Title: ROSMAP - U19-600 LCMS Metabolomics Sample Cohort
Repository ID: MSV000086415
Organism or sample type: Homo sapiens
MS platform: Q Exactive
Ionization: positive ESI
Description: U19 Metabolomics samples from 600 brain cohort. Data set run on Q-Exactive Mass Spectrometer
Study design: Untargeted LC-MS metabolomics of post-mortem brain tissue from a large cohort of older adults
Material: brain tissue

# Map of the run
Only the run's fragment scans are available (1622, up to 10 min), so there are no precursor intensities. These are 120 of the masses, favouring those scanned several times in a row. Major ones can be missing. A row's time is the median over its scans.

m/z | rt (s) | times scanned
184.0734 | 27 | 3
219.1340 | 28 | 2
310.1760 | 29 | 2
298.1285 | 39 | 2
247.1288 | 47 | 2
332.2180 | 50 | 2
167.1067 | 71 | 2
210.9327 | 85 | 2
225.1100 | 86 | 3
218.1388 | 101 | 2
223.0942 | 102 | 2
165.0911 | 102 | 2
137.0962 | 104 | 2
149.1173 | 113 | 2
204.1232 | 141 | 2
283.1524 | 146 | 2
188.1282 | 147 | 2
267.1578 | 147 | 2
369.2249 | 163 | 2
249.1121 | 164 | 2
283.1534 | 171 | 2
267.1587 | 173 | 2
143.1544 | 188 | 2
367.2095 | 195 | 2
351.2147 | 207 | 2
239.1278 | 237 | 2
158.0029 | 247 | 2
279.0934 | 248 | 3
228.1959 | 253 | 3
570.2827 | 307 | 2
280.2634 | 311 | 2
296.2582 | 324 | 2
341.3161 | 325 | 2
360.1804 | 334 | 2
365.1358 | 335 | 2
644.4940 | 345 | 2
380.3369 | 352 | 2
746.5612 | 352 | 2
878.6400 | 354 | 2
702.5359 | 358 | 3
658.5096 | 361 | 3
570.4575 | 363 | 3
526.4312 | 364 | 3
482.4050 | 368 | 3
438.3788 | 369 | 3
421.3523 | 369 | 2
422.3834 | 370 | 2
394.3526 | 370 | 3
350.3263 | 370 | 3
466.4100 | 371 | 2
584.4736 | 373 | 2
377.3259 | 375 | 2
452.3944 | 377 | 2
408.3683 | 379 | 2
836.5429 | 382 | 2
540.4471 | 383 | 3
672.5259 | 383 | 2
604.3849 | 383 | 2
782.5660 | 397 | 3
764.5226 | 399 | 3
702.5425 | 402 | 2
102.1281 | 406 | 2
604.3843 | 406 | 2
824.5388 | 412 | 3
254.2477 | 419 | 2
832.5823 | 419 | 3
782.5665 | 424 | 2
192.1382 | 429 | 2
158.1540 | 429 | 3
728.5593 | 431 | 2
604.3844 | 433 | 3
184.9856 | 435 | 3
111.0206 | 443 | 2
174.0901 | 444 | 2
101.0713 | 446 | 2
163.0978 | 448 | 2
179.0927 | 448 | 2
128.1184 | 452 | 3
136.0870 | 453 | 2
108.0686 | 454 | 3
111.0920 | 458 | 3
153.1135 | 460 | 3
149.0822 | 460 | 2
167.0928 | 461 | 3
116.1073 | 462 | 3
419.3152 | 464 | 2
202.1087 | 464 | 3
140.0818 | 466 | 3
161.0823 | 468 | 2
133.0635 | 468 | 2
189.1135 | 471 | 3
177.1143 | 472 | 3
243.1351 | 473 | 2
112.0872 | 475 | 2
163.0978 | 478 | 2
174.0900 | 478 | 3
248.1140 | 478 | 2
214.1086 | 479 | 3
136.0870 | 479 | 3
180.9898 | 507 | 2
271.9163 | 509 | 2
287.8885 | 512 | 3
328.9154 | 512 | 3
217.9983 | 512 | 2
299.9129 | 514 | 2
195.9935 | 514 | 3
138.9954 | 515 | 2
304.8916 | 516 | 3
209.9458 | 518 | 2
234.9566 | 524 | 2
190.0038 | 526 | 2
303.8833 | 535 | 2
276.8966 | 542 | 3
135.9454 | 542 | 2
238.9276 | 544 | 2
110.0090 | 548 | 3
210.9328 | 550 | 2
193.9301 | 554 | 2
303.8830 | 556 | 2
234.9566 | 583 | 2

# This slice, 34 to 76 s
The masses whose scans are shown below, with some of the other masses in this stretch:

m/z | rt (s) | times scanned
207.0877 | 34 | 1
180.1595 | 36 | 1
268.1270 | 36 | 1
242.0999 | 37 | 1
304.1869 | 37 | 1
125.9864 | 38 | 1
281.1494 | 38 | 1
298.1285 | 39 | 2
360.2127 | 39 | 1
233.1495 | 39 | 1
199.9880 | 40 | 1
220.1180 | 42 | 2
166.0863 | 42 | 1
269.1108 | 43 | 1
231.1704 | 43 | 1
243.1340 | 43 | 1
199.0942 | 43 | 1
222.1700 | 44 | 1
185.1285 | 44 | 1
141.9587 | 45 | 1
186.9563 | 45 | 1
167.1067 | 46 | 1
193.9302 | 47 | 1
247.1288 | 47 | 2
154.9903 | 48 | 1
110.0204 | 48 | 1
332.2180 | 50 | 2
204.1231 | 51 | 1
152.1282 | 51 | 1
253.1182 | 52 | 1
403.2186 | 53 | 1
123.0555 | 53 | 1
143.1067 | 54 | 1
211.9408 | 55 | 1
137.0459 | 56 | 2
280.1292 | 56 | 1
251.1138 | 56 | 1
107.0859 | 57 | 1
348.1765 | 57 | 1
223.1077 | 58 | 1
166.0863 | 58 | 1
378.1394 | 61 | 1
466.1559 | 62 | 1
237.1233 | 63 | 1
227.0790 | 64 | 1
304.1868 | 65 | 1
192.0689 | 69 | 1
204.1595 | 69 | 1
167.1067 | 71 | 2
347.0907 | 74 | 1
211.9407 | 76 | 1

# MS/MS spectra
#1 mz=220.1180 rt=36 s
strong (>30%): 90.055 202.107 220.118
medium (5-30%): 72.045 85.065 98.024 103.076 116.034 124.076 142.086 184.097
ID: C9H17NO5, seen as [M+H]+. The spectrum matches pantothenic acid, OC(=O)CCNC(=O)C(O)C(C)(C)CO (MSI level 2). (Organooxygen compounds).
Assigned peaks: 220.118 = C9H18NO5+ precursor; 202.107 = C9H16NO4+ loss of H2O; 184.097 = C9H14NO3+ loss of 2 H2O; 142.086 = C7H12NO2+ loss of C2H6O3; 124.076 = C7H10NO+; 116.034 = C4H6NO3+ (*C(=O)NCCC(=O)O); 103.076 = C5H11O2+ (*C(O)C(C)(C)CO); 98.024 = C4H4NO2+; 90.055 = C3H8NO2+; 85.065 = C5H9O+; 72.045 = C3H6NO+

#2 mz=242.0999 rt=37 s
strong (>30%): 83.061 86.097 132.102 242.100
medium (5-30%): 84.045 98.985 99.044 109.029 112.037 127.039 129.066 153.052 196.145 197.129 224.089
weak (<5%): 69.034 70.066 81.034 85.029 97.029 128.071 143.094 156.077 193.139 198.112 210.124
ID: Comes out with scan 1, and the two masses fit one molecule, C9H17NO5, as [M+H]+ there and [M+Na]+ here. That would make the ion C9H17NNaO5+.
Assigned peaks: 242.100 = C9H17NNaO5+ precursor; 224.089 = C9H15NNaO4+ loss of H2O; 153.052 = C6H10NaO3+ loss of C3H7NO2; 132.102 = C6H14NO2+; 128.071 = C6H10NO2+; 127.039 = C6H7O3+; 112.037 = C3H7NNaO2+; 109.029 = C6H5O2+; 99.044 = C5H7O2+; 97.029 = C5H5O2+; 86.097 = C5H12N+; 85.029 = C4H5O2+; 84.045 = C4H6NO+; 81.034 = C5H5O+; 70.066 = C4H8N+; 69.034 = C4H5O+

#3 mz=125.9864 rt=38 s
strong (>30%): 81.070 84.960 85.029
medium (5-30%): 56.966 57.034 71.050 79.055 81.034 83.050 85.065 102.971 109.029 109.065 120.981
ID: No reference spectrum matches. No formula scored well.

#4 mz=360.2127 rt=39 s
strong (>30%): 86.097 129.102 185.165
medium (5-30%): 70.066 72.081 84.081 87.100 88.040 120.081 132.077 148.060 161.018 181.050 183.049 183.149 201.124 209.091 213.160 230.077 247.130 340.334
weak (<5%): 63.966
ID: Likely formula C16H29N3O6 ([M+H]+, ion C16H30N3O6+). (p = 0.97).
Assigned peaks: 247.130 = C10H19N2O5+; 230.077 = C8H12N3O5+; 213.160 = C11H21N2O2+; 201.124 = C9H17N2O3+; 185.165 = C10H21N2O+; 183.149 = C10H19N2O+; 181.050 = C9H9O4+; 148.060 = C5H10NO4+; 132.077 = C4H10N3O2+; 129.102 = C6H13N2O+; 120.081 = C8H10N+; 88.040 = C3H6NO2+; 86.097 = C5H12N+; 84.081 = C5H10N+; 72.081 = C4H10N+; 70.066 = C4H8N+
Chance of each structure for C16H29N3O6 [M+H]+: Val-Ile-Glu, CCC(C)C(NC(=O)C(N)C(C)C)C(=O)NC(CCC(=O)O)C(=O)O, p=0.06; Leu-Val-Glu, CC(C)CC(N)C(=O)NC(C(=O)NC(CCC(=O)O)C(=O)O)C(C)C, p=0.04; Ile-Val-Glu, CCC(C)C(N)C(=O)NC(C(=O)NC(CCC(=O)O)C(=O)O)C(C)C, p=0.04; something else, p=0.86

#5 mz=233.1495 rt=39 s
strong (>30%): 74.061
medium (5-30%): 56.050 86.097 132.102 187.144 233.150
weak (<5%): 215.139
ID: Likely formula C10H20N2O4 ([M+H]+, ion C10H21N2O4+). (p = 0.99). Likely class: Carboxylic acids and derivatives.
Assigned peaks: 233.150 = C10H21N2O4+ precursor; 215.139 = C10H19N2O3+ loss of H2O; 187.144 = C9H19N2O2+ loss of CH2O2; 132.102 = C6H14NO2+; 86.097 = C5H12N+; 74.061 = C3H8NO+; 56.050 = C3H6N+

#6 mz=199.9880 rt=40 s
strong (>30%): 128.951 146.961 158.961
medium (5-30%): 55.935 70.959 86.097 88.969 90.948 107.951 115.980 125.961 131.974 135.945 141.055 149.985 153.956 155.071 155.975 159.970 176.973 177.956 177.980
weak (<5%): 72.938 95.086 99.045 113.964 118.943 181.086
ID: Likely inorganic or metal-containing ion. (p = 0.80)

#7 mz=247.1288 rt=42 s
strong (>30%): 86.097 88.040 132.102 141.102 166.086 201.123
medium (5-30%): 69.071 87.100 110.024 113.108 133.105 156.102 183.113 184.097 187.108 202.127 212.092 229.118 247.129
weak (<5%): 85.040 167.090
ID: Likely formula C10H18N2O5 ([M+H]+, ion C10H19N2O5+). (p = 0.97). Likely class: Carboxylic acids and derivatives.
Assigned peaks: 247.129 = C10H19N2O5+ precursor; 229.118 = C10H17N2O4+ loss of H2O; 212.092 = C10H14NO4+ loss of H2O + NH3; 201.123 = C9H17N2O3+ loss of CH2O2; 187.108 = C8H15N2O3+ loss of C2H4O2; 184.097 = C9H14NO3+ loss of CH5NO2; 183.113 = C9H15N2O2+ loss of CH2O2 + H2O; 166.086 = C9H12NO2+; 156.102 = C8H14NO2+ loss of C2H5NO3; 141.102 = C7H13N2O+; 132.102 = C6H14NO2+; 113.108 = C6H13N2+; 110.024 = C5H4NO2+; 88.040 = C3H6NO2+; 86.097 = C5H12N+; 85.040 = C3H5N2O+; 69.071 = C5H9+

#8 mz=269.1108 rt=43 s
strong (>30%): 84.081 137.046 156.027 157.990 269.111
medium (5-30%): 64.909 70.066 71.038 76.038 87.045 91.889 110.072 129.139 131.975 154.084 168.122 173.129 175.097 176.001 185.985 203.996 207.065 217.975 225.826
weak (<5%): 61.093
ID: Elutes with scan 7, and together they fit one molecule, C10H18N2O5, as [M+H]+ there and [M+Na]+ here. [M+Na]+ of C10H18N2O5; a weak lead is aspartylleucine, CC(C)CC(NC(=O)C(N)CC(=O)O)C(=O)O or something close to it. (p = 0.52). Likely class: Carboxylic acids and derivatives. This ion alone may not settle the call.
Assigned peaks: 269.111 = C10H18N2NaO5+ precursor; 175.097 = C8H15O4+ loss of C2H3N2NaO; 173.129 = C8H17N2O2+ loss of C2HNaO3; 156.027 = C4H7NNaO4+; 154.084 = C6H13NNaO2+; 129.139 = C7H17N2+; 87.045 = C4H7O2+; 84.081 = C5H10N+; 70.066 = C4H8N+

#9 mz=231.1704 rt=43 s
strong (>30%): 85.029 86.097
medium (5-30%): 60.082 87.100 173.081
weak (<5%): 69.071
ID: Likely formula C11H22N2O3 ([M+H]+, ion C11H23N2O3+). (p = 0.95).
Assigned peaks: 86.097 = C5H12N+; 85.029 = C4H5O2+; 69.071 = C5H9+; 60.082 = C3H10N+
Chance of each structure for C11H22N2O3 [M+H]+: H-Ile-Val-OH, CCC(C)C(N)C(=O)NC(C(=O)O)C(C)C, p=0.11; Leucylvaline, CC(C)CC(N)C(=O)NC(C(=O)O)C(C)C, p=0.05; something else, p=0.84

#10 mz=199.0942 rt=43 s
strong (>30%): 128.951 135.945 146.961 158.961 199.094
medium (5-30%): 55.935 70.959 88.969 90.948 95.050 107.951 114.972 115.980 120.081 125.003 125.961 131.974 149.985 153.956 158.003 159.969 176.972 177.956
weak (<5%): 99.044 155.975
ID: Ion formula C8H16NaO4+; adduct and structure open. This ion alone may not settle the call. Much of the strong signal is not assigned to this ion.

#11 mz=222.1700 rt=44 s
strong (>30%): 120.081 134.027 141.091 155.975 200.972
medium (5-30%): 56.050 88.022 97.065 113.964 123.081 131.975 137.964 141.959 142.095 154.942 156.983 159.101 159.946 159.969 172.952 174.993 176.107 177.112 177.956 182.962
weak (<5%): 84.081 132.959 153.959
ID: Ion formula C10H24NO4+; adduct and structure open. Much of the strong signal is not assigned to this ion.

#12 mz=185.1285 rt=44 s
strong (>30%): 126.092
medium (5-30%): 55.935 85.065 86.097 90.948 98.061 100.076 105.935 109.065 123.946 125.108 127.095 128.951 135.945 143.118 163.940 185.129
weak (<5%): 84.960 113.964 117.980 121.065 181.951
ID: Likely formula C9H16N2O2 ([M+H]+, ion C9H17N2O2+). (p = 0.85).
Assigned peaks: 185.129 = C9H17N2O2+ precursor; 143.118 = C7H15N2O+ loss of C2H2O; 126.092 = C7H12NO+ loss of C2H5NO; 125.108 = C7H13N2+ loss of C2H4O2; 121.065 = C8H9O+; 109.065 = C7H9O+ loss of C2H8N2O; 100.076 = C5H10NO+ loss of C4H7NO; 98.061 = C5H8NO+ loss of C4H9NO; 86.097 = C5H12N+ loss of C4H5NO2; 85.065 = C5H9O+
Chance of each structure for C9H16N2O2 [M+H]+: N-[3-(2-oxopyrrolidin-1-yl)propyl]acetamide, CC(=O)NCCCN1CCCC1=O, p=0.51; something else, p=0.49

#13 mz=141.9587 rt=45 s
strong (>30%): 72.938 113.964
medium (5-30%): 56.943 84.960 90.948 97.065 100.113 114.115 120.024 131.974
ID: Likely inorganic or metal-containing ion. (p = 0.80)

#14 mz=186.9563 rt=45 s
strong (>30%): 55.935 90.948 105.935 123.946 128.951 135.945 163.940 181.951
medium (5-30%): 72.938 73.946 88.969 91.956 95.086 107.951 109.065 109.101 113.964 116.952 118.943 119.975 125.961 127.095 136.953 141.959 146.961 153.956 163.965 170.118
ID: Likely inorganic or metal-containing ion. (p = 0.80)

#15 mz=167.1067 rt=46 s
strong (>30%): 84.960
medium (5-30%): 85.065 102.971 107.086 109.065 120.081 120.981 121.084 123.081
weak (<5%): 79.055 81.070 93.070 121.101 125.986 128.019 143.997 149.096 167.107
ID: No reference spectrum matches. No formula scored well. Low-mass fragments fit 123.081 C8H11O+, 120.081 C8H10N+, 109.065 C7H9O+, 107.086 C8H11+, 85.065 C5H9O+. Commonly read as 120.081 (phenylalanine immonium), though other structures fit.

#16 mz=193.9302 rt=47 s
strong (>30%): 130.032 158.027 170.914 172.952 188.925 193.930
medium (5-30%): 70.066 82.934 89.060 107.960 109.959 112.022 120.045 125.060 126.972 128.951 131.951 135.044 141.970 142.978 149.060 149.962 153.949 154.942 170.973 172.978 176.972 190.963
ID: Likely inorganic or metal-containing ion. (p = 0.80)

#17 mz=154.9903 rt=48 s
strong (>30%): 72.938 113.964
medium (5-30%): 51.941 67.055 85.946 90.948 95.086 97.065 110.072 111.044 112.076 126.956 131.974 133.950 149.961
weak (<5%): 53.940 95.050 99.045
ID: Likely inorganic or metal-containing ion. (p = 0.80)

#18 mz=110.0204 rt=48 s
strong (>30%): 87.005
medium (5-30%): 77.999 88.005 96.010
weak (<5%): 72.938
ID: Likely inorganic or metal-containing ion. A better scan would help confirm this. (p = 0.89)

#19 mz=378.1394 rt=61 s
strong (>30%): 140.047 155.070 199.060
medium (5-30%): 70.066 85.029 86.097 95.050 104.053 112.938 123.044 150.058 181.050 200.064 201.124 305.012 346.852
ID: Likely formula C15H20O10 ([M+NH4]+, ion C15H24NO10+). (p = 0.98). Likely class: Tannins.
Assigned peaks: 199.060 = C9H11O5+; 181.050 = C9H9O4+; 155.070 = C8H11O3+; 140.047 = C7H8O3+•; 123.044 = C7H7O2+; 95.050 = C6H7O+; 85.029 = C4H5O2+
Chance of each structure for C15H20O10 [M+NH4]+: Benzoic acid + 1O, 2MeO, O-Hex, COc1cc(C(=O)OC2OC(CO)C(O)C(O)C2O)cc(OC)c1O, p=0.16; Glucosyringic acid, COc1cc(C(=O)O)cc(OC)c1OC1OC(CO)C(O)C(O)C1O, p=0.09; something else, p=0.75

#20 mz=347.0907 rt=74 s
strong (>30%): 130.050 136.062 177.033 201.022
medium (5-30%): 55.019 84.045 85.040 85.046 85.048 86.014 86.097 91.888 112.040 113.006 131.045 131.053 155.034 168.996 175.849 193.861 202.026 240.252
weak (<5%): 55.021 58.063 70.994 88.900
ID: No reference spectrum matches. No formula scored well. Low-mass fragments fit 155.034 C7H7O4+, 136.062 C5H6N5+, 130.050 C5H8NO3+, 112.040 C5H6NO2+, 86.097 C5H12N+, 85.040 C3H5N2O+, 84.045 C4H6NO+. Commonly read as 136.062 (protonated adenine), 86.097 (leucine or isoleucine immonium), 84.045 (glutamate or glutamine fragment), though other structures fit.

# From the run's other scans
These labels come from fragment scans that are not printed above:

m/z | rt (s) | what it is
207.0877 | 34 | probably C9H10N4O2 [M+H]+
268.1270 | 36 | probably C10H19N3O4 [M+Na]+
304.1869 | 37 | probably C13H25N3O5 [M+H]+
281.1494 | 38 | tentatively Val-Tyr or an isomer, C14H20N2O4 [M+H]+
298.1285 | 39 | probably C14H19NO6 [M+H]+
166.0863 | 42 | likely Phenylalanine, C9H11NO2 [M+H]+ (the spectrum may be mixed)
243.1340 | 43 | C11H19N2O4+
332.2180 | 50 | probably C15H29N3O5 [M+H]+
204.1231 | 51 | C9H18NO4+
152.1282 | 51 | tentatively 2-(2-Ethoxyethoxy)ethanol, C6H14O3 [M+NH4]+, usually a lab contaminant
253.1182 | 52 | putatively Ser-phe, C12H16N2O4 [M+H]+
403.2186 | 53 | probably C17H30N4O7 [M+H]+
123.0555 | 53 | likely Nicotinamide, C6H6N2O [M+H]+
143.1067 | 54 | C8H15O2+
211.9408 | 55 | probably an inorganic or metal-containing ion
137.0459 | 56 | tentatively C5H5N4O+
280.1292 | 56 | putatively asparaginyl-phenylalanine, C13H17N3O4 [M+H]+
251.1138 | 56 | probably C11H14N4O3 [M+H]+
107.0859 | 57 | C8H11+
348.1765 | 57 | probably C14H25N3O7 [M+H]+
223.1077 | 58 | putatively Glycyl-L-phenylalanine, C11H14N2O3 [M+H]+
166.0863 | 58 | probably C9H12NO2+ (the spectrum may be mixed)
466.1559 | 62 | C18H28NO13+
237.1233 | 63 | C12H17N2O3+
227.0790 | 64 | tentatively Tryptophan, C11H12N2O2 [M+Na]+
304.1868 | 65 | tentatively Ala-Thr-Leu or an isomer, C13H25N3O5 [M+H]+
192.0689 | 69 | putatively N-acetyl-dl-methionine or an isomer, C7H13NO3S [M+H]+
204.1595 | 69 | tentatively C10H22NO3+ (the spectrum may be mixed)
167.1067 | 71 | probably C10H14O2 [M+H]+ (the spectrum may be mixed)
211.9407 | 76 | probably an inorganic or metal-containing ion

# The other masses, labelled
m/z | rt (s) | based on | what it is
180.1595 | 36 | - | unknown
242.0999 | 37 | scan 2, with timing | probably [M+Na]+ of the molecule that gives 220.1180 (putatively pantothenic acid)
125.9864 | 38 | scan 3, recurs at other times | unknown (perhaps background, or a peak's tail)
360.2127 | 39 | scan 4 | probably C16H29N3O6 [M+H]+
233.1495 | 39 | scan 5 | probably C10H20N2O4 [M+H]+
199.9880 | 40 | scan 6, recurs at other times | probably an inorganic or metal-containing ion (perhaps background, or a peak's tail)
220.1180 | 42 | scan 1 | putatively pantothenic acid, C9H17NO5 [M+H]+
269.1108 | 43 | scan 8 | tentatively aspartylleucine or an isomer, C10H18N2O5 [M+Na]+
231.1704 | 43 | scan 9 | probably C11H22N2O3 [M+H]+
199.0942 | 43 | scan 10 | probably C8H16NaO4+ (the spectrum may be mixed)
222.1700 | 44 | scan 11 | probably C10H24NO4+ (the spectrum may be mixed)
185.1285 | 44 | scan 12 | probably C9H16N2O2 [M+H]+
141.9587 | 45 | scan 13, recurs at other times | probably an inorganic or metal-containing ion (perhaps background, or a peak's tail)
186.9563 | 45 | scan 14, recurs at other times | probably an inorganic or metal-containing ion (perhaps background, or a peak's tail)
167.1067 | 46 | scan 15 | unknown
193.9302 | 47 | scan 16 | probably an inorganic or metal-containing ion
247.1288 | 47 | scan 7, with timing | probably [M+H]+ of the molecule that gives 269.1108 (tentatively aspartylleucine or an isomer)
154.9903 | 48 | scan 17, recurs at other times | probably an inorganic or metal-containing ion (perhaps background, or a peak's tail)
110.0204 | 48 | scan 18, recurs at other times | probably an inorganic or metal-containing ion (perhaps background, or a peak's tail)
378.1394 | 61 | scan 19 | probably C15H20O10 [M+NH4]+
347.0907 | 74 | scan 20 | unknown

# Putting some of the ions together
- At 42 s, 2 masses probably come from one molecule, putatively pantothenic acid (C9H17NO5): 220.1180 [M+H]+ and 242.0999 [M+Na]+.
- At 43 s, 2 masses probably come from one molecule, tentatively aspartylleucine or an isomer (C10H18N2O5): 269.1108 [M+Na]+ and 247.1288 [M+H]+.